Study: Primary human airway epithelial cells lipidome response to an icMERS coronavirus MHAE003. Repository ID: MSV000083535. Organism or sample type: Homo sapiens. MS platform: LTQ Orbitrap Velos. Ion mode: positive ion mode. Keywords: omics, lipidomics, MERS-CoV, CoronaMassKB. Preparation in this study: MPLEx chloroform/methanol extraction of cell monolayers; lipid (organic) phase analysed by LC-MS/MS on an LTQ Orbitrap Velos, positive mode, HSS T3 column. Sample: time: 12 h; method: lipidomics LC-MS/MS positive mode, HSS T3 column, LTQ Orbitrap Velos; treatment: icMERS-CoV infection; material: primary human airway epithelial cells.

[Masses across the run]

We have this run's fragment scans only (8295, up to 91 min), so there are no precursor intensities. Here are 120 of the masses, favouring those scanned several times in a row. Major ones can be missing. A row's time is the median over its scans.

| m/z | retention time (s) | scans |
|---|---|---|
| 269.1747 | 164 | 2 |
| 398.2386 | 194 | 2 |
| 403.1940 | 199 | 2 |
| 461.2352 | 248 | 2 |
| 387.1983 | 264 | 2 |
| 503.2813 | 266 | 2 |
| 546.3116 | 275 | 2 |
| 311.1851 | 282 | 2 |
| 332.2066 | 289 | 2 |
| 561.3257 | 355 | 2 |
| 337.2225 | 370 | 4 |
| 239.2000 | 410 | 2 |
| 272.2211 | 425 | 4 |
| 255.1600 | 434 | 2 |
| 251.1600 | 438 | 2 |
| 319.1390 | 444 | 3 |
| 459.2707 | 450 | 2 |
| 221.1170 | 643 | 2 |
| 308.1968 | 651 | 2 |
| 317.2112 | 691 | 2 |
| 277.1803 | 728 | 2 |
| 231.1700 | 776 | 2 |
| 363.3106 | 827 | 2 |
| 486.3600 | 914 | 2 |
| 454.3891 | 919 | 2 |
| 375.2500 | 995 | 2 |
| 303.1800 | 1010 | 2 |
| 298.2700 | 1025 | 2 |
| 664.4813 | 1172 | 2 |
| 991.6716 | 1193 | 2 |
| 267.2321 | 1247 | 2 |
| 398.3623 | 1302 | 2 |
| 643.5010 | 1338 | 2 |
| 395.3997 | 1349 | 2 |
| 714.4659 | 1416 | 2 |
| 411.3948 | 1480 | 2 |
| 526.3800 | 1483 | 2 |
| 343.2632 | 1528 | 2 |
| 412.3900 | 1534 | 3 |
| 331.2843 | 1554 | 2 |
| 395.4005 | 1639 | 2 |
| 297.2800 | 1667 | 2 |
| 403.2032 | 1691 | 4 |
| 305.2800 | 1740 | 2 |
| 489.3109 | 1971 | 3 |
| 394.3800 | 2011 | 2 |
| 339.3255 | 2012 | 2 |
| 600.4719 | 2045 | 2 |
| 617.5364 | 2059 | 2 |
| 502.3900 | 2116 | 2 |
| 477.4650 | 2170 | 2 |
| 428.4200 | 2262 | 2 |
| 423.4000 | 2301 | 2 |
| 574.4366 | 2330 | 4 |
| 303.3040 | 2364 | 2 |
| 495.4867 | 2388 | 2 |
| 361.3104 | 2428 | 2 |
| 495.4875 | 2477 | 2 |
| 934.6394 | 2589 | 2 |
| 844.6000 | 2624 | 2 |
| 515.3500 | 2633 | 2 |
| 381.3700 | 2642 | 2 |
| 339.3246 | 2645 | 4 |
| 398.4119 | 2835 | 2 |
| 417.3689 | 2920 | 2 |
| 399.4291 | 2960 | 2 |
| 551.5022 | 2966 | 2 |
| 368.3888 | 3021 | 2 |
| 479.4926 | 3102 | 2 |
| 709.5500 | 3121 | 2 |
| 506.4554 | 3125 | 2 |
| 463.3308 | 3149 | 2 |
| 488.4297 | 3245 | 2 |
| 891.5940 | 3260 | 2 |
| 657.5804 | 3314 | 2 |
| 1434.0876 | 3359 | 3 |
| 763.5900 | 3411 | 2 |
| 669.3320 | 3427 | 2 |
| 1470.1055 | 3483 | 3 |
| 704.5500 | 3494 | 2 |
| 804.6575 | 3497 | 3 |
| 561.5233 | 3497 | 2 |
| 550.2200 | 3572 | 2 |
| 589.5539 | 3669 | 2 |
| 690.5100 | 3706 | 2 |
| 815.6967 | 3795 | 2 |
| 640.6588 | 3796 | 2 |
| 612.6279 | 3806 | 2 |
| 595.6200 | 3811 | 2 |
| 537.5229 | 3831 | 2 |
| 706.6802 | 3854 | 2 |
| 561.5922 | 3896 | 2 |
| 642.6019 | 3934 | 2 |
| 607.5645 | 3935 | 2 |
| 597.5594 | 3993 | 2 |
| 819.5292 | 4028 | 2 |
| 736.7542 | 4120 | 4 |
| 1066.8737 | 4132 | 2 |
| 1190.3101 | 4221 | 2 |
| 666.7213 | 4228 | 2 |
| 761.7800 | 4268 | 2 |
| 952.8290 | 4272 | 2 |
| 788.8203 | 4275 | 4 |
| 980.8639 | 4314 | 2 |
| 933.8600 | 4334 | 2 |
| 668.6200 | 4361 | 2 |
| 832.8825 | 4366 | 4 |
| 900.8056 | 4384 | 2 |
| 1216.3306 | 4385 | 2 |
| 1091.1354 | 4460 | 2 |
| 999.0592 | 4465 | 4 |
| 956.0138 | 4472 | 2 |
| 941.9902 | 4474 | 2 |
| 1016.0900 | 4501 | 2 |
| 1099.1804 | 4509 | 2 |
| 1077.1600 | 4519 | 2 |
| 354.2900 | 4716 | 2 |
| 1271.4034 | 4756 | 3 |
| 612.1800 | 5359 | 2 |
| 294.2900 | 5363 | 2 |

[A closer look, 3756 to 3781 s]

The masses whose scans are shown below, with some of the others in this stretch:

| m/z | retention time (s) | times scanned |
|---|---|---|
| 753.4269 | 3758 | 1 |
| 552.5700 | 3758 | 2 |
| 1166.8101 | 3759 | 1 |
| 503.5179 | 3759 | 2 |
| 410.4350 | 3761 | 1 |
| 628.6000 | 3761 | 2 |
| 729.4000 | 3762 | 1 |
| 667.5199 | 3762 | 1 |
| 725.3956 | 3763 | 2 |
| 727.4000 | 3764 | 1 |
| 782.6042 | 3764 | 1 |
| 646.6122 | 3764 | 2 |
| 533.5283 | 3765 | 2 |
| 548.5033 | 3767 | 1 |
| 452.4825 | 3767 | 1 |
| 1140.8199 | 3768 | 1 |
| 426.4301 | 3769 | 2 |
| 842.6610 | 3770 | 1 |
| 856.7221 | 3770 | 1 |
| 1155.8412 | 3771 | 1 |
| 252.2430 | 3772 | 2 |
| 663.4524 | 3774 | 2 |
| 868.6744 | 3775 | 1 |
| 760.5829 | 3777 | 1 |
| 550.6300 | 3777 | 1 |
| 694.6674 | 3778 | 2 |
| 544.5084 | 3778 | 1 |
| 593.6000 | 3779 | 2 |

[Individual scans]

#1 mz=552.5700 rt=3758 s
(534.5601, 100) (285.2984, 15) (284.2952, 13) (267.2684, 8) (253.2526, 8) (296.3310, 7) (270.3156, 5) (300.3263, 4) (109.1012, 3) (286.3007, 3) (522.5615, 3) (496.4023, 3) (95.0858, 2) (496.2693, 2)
Peaks explained: 534.5601 C36H72NO+, 284.2952 C18H38NO+. Ion C36H74NO2+, likely [M+H]+ of C36H73NO2; structure open.
Possible structures for C36H73NO2 [M+H]+ (probability): 8% N-(1-hydroxyoctadecan-2-yl)octadecanamide, CCCCCCCCCCCCCCCCCC(=O)NC(CO)CCCCCCCCCCCCCCCC; 6% CCCCCCCCCCCCCCCCCCNC(CO)C(=O)CCCCCCCCCCCCCCC (in silico); 86% not listed

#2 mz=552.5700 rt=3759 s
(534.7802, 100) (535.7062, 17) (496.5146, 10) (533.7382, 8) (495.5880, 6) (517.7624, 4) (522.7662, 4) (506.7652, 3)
Composition C36H74NO2+; not identified further. A better scan would help confirm this.

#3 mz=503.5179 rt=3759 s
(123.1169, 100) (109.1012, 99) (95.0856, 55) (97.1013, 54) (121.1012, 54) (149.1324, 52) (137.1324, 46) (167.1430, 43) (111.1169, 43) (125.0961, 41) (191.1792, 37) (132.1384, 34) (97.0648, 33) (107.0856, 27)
Low-mass fragments fit 123.1169 C9H15+, 121.1012 C9H13+, 109.1012 C8H13+, 97.1013 C7H13+, 95.0856 C7H11+. Formula: undetermined. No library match.

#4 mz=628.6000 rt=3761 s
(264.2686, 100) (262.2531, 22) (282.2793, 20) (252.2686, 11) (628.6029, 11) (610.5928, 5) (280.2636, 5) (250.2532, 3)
Assigned product ions: 610.5928 C42H76NO+, 282.2793 C18H36NO+, 280.2636 C18H34NO+, 264.2686 C18H34N+, 262.2531 C18H32N+, 252.2686 C17H34N+. Fragments are those of a ceramide. Mass fits Cer 18:1;O2/24:2, C42H79NO3, as [M+H-H2O]+.

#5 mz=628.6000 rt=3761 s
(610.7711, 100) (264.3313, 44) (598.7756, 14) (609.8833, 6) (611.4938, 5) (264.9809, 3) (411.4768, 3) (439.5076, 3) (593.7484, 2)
Likely inorganic or metal-containing ion.

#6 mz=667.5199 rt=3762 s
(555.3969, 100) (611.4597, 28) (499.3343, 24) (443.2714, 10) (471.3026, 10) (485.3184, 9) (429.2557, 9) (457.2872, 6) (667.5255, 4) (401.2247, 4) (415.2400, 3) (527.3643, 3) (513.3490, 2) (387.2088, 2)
Neutral losses: C4H8 to 611.4597. Fragment formulas: 611.4597 C39H64O3P+, 555.3969 C35H56O3P+, 499.3343 C31H48O3P+, 443.2714 C27H40O3P+. Best ion formula, uncertain: C43H72O3P+.

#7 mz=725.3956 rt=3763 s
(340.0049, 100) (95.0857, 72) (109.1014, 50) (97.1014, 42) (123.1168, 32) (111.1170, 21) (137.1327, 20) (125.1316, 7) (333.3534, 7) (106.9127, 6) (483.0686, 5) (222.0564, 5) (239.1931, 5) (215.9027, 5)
Low-mass fragments fit 123.1168 C9H15+, 111.1170 C8H15+, 109.1014 C8H13+, 97.1014 C7H13+, 95.0857 C7H11+. Formula: undetermined. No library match.

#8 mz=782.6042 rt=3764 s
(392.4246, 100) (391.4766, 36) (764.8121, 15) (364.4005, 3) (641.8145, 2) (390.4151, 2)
Probably PE 40:2, C45H86NO8P, as [M+H-H2O]+.

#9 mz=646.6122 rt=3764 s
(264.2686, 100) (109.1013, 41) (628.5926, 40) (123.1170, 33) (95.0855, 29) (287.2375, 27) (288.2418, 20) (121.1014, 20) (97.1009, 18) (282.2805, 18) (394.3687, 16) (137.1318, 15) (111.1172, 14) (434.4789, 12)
Elutes with scan 4, and the two masses fit one molecule, C42H79NO3, as [M+H-H2O]+ there and [M+H]+ here. Assigned ions: 264.2686 C18H34N+, 123.1170 C9H15+, 109.1013 C8H13+, 95.0855 C7H11+. The fragments point to ceramide: Cer 18:1;O2/24:2, C42H79NO3, [M+H]+. Double-bond positions are not determined.

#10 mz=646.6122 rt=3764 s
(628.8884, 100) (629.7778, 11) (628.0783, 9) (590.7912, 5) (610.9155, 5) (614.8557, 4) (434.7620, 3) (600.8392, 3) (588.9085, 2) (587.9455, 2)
Comes out with scan 4, and the two masses fit one molecule, C42H79NO3, as [M+H-H2O]+ there and [M+H]+ here. From this scan alone: Likely inorganic or metal-containing ion.

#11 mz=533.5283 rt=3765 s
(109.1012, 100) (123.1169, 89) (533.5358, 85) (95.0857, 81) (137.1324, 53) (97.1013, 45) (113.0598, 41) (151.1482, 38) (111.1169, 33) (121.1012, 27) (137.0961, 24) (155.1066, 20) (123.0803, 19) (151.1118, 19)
Formula candidates: C36H69O2+, score 0.78. If C36H69O2+: assigned product ions: 123.1169 C9H15+, 109.1012 C8H13+. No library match.

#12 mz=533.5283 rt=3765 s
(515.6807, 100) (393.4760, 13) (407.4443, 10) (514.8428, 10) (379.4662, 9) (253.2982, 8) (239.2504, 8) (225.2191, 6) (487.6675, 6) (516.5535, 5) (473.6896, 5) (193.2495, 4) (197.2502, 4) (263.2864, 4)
Composition C36H69O2+; not identified further. A better scan would help confirm this.

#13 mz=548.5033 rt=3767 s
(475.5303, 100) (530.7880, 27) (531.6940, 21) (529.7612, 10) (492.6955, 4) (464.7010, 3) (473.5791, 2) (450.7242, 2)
Likely inorganic or metal-containing ion.

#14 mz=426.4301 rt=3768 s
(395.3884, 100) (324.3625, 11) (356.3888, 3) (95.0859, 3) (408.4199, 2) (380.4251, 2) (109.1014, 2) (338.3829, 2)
Fragments: 395.3884 C26H51O2+, 324.3625 C22H46N+. Ion C27H56NO2+, likely [M+H]+ of C27H55NO2; structure open.

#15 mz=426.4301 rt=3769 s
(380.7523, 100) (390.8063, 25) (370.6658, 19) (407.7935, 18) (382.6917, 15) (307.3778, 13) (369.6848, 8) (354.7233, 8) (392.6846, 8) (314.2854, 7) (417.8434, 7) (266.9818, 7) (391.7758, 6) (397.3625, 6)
Composition C27H56NO2+; not identified further. A better scan would help confirm this.

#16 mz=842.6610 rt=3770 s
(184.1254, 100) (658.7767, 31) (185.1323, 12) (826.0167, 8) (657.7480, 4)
Best ion formula, uncertain: C48H93NO8P+.

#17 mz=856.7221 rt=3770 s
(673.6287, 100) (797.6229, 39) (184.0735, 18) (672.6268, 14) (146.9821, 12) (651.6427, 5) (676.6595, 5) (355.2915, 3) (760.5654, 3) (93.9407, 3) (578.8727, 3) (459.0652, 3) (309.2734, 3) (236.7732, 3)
Best ion formula, uncertain: C49H99N3O6P+. Another ion of the same compound would help confirm this.

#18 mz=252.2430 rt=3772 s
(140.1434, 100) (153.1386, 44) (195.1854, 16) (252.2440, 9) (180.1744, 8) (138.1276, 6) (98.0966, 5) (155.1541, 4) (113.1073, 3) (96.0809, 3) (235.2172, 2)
Peaks explained: 195.1854 C12H23N2+, 153.1386 C9H17N2+, 140.1434 C9H18N+. Ion C15H30N3+, likely [M+H]+ of C15H29N3; structure open.

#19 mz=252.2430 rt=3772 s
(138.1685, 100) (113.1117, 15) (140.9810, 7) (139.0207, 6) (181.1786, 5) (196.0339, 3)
Composition C15H30N3+; not identified further. A better scan would help confirm this. Much of the strong signal is not assigned to this ion.

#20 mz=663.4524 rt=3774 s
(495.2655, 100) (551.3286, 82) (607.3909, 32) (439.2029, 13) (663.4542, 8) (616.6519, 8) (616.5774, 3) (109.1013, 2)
Neutral losses: C4H8 to 607.3909. Fragments: 607.3909 C38H56O4P+, 551.3286 C34H48O4P+, 495.2655 C30H40O4P+, 439.2029 C26H32O4P+. [M+H]+ of C42H63O4P, probably Tris(2,4-di-tert-butylphenyl)phosphate, CC(C)(C)c1ccc(OP(=O)(Oc2ccc(C(C)(C)C)cc2C(C)(C)C)Oc2ccc(C(C)(C)C)cc2C(C)(C)C)c(C(C)(C)C)c1.
Possible structures for C42H63O4P [M+H]+ (probability): 80% Tris(2,4-di-tert-butylphenyl)phosphate, CC(C)(C)c1ccc(OP(=O)(Oc2ccc(C(C)(C)C)cc2C(C)(C)C)Oc2ccc(C(C)(C)C)cc2C(C)(C)C)c(C(C)(C)C)c1; 4% tris(3,5-ditert-butylphenyl) phosphate, CC(C)(C)c1cc(OP(=O)(Oc2cc(C(C)(C)C)cc(C(C)(C)C)c2)Oc2cc(C(C)(C)C)cc(C(C)(C)C)c2)cc(C(C)(C)C)c1; 16% not listed

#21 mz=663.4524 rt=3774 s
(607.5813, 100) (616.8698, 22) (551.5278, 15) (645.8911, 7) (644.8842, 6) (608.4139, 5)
Composition C42H64O4P+; not identified further. A better scan would help confirm this. Much of the strong signal is not assigned to this ion.

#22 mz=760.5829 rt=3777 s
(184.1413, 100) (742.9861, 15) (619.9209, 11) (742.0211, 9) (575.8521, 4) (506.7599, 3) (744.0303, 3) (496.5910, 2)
Best ion formula, uncertain: C42H83NO8P+. A better scan would help confirm this. Much of the strong signal is not assigned to this ion.

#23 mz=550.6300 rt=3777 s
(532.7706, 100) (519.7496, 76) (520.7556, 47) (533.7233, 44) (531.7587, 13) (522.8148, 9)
Likely inorganic or metal-containing ion.

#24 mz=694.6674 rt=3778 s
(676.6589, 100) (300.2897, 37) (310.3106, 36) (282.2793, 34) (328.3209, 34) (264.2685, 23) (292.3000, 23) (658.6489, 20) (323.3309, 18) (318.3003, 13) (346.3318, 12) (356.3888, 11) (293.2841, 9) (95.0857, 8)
Assigned product ions: 676.6589 C44H86NO3+, 310.3106 C20H40NO+, 300.2897 C18H38NO2+. Ion C44H88NO4+, likely [M+H]+ of C44H87NO4; structure open. Class: Sphingolipids.

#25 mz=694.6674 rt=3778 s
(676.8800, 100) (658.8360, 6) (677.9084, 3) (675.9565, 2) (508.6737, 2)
Likely inorganic or metal-containing ion.

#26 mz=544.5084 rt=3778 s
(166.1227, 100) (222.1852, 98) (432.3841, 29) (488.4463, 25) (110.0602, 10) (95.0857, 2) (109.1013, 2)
Peaks explained: 488.4463 C32H58NO2+, 432.3841 C28H50NO2+, 222.1852 C14H24NO+, 166.1227 C10H16NO+. Ion C36H66NO2+, likely [M+H]+ of C36H65NO2; structure open.
Possible structures for C36H65NO2 [M+H]+ (probability): 15% CCCCCCCCCCCCCCCCCCCCCC(=O)Nc1cc(C(C)(C)C)cc(C(C)(C)C)c1O (in silico); 6% CCCCCCCCCCCCCCCCCCCCCC(=O)Nc1cc(C(C)(C)C)c(O)c(C(C)(C)C)c1 (in silico); 79% not listed

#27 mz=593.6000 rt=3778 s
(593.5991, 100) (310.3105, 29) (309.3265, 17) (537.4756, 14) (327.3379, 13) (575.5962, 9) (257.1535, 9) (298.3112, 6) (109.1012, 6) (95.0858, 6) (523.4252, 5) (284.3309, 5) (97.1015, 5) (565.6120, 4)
Best ion formula, uncertain: C38H77N2O2+. A better scan would help confirm this.
Possible structures for C38H76N2O2 [M+H]+ (probability): 46% CCCCCCCCCCCCCCCCCC(=O)NCCNC(=O)CCCCCCCCCCCCCCCCC; 54% not listed

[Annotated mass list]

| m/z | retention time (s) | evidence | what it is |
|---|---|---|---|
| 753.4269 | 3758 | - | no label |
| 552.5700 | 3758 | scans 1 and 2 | probably C36H73NO2 [M+H]+ |
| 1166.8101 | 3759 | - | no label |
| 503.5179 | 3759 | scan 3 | no label |
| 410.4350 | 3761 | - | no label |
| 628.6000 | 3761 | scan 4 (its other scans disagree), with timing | probably [M+H-H2O]+ of the molecule that gives 646.6122 (Cer 18:1;O2/24:2) |
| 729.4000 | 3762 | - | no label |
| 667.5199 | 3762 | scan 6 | tentatively C43H72O3P+ |
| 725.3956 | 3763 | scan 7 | no label |
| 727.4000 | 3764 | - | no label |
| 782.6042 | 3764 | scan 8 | likely PE 40:2, C45H86NO8P [M+H-H2O]+ |
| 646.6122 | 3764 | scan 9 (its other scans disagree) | Cer 18:1;O2/24:2, C42H79NO3 [M+H]+ |
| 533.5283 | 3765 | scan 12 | probably C36H69O2+ |
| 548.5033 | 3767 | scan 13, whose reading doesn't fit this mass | no label |
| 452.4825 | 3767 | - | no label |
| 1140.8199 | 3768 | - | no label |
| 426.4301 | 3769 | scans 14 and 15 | probably C27H55NO2 [M+H]+ |
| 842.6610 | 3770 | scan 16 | tentatively C48H93NO8P+ |
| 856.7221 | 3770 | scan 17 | tentatively C49H99N3O6P+ |
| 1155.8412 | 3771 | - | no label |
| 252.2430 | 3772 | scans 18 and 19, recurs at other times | probably C15H29N3 [M+H]+ (perhaps background, or a peak's tail) |
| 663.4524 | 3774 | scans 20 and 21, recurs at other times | likely Tris(2,4-di-tert-butylphenyl)phosphate, C42H63O4P [M+H]+, usually a lab contaminant (perhaps background, or a peak's tail) |
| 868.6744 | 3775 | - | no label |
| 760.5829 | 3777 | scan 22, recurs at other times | tentatively C42H83NO8P+ (the spectrum may be mixed) (perhaps background, or a peak's tail) |
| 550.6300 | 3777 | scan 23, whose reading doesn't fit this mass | no label |
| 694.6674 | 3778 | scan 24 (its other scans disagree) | probably C44H87NO4 [M+H]+ |
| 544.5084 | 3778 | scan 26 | probably C36H65NO2 [M+H]+ |
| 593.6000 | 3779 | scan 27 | tentatively C38H77N2O2+ |

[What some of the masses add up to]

- At 3764 s, 2 masses probably come from one molecule, Cer 18:1;O2/24:2 (C42H79NO3): 646.6122 [M+H]+ and 628.6000 [M+H-H2O]+.